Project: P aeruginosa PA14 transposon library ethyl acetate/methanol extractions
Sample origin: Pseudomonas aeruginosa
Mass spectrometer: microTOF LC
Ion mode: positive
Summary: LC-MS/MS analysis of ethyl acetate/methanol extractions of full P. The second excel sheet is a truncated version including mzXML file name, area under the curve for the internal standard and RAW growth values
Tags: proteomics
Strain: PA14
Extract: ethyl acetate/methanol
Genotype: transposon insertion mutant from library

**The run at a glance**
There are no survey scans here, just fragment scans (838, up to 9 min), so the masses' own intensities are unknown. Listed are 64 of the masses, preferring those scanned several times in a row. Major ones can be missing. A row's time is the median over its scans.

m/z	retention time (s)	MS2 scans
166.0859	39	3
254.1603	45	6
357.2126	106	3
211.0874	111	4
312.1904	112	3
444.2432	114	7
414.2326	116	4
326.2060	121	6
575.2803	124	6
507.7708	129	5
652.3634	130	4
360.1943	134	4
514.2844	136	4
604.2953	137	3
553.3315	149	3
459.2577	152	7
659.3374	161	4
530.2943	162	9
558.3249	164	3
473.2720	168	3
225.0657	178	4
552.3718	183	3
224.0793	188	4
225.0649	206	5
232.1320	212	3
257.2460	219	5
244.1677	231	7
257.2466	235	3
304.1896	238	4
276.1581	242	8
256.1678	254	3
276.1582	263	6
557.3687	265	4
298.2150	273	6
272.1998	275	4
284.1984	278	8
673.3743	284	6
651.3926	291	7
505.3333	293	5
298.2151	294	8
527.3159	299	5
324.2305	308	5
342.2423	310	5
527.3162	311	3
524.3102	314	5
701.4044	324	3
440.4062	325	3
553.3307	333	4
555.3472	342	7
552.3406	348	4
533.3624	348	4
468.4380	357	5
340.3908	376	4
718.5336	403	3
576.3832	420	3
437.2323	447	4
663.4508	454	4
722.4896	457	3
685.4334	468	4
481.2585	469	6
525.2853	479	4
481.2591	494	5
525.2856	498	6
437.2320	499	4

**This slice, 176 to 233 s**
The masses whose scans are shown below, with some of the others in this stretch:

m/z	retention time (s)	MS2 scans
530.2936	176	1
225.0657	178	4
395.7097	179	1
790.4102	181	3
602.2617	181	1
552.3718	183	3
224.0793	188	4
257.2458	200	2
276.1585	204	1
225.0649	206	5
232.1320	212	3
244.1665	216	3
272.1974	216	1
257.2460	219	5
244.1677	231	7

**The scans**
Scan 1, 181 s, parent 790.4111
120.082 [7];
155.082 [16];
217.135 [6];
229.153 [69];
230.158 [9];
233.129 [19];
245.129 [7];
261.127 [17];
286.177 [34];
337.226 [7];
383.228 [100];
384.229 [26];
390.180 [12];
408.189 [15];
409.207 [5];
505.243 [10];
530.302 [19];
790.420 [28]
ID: [M+H]+ of C41H55N7O9; probably CCC(C)C(NC(=O)C1CCCN1C(=O)CNC(=O)C1CCCN1C(=O)C(Cc1ccccc1)NC(=O)C1CCCN1C(=O)C(N)Cc1ccc(O)cc1)C(=O)O or a near isomer.
Assigned peaks: 790.420 = precursor; 261.127 = C19H17O+; 245.129 = C14H17N2O2+; 233.129 = C13H17N2O2+; 229.153 = C11H21N2O3+; 217.135 = C13H17N2O+; 155.082 = C7H11N2O2+; 120.082 = C8H10N+

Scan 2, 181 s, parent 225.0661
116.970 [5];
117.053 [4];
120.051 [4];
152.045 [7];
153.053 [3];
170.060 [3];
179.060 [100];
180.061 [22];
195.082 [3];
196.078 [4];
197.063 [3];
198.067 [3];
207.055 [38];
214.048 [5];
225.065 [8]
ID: [M+H]+ of C13H8N2O2; probably phenazine-1-carboxylic acid, O=C(O)c1cccc2nc3ccccc3nc12 or a near isomer. A better scan would help confirm this.
Assigned peaks: 225.065 = precursor; 207.055 = C13H7N2O+ (H2O lost); 179.060 = C12H7N2+ (CH2O2 lost)
Ranked candidates for C13H8N2O2 [M+H]+: 0.23 phenazine-1-carboxylic acid, O=C(O)c1cccc2nc3ccccc3nc12; 0.77 not listed

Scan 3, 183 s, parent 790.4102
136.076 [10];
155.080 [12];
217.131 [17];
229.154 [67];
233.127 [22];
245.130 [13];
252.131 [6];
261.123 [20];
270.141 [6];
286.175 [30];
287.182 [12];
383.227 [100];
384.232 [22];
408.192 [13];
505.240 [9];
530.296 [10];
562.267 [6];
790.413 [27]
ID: [M+H]+ of C41H55N7O9; probably CCC(C)C(NC(=O)C1CCCN1C(=O)CNC(=O)C1CCCN1C(=O)C(Cc1ccccc1)NC(=O)C1CCCN1C(=O)C(N)Cc1ccc(O)cc1)C(=O)O or a near isomer.
Assigned peaks: 790.413 = precursor; 270.141 = C7H20N5O6+; 261.123 = C14H17N2O3+; 252.131 = C7H18N5O5+; 229.154 = C11H21N2O3+; 136.076 = C8H10NO+

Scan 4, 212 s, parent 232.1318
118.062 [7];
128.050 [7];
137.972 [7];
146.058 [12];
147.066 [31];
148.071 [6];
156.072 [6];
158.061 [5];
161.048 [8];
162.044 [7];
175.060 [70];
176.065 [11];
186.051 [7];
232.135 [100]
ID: Ion formula probably C14H18NO2+. A better scan would help confirm this.

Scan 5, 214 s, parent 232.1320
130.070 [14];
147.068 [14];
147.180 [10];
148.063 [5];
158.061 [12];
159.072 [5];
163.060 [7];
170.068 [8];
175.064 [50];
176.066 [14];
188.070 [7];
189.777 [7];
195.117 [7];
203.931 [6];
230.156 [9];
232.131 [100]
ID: Ion formula probably C14H18NO2+.

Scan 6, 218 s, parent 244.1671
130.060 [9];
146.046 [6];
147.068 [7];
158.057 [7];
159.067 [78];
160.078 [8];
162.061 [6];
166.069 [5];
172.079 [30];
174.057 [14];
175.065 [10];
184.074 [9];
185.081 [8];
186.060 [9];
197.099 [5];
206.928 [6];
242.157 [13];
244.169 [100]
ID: Likely formula C16H21NO ([M+H]+, ion C16H22NO+).

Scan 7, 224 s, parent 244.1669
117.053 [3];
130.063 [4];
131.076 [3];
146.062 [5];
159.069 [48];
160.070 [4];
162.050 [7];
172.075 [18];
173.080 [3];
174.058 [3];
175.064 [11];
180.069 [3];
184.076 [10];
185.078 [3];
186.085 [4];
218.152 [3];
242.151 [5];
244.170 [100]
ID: Likely formula C16H21NO ([M+H]+, ion C16H22NO+).
Assigned peaks: 244.170 = precursor; 218.152 = C14H20NO+ (C2H2 lost); 172.075 = C11H10NO+ (C5H12 lost); 146.062 = C9H8NO+ (C7H14 lost)

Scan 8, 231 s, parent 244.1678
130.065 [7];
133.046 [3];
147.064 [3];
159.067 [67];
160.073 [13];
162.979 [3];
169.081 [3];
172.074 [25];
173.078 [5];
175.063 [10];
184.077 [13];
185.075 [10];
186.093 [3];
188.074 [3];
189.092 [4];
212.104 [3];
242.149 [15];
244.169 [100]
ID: Ion formula probably C16H22NO+. A better scan would help confirm this.
Assigned peaks: 244.169 = precursor; 186.093 = C12H12NO+ (C4H10 lost); 172.074 = C11H10NO+ (C5H12 lost); 130.065 = C9H8N+ (C7H14O lost)

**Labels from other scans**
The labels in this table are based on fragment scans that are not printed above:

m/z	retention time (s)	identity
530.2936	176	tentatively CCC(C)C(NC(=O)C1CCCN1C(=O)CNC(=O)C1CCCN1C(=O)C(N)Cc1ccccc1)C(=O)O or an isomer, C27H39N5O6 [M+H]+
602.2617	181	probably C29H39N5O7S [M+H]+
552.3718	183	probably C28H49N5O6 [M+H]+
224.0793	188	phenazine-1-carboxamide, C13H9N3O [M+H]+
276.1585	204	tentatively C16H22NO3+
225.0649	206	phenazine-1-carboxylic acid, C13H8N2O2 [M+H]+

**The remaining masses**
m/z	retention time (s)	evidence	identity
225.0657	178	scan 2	likely phenazine-1-carboxylic acid or an isomer, C13H8N2O2 [M+H]+
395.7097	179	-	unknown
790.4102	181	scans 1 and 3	likely CCC(C)C(NC(=O)C1CCCN1C(=O)CNC(=O)C1CCCN1C(=O)C(Cc1ccccc1)NC(=O)C1CCCN1C(=O)C(N)Cc1ccc(O)cc1)C(=O)O or an isomer, C41H55N7O9 [M+H]+
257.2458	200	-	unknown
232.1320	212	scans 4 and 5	tentatively C14H18NO2+
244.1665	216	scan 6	probably C16H21NO [M+H]+
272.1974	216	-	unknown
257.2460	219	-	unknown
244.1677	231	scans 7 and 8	probably C16H21NO [M+H]+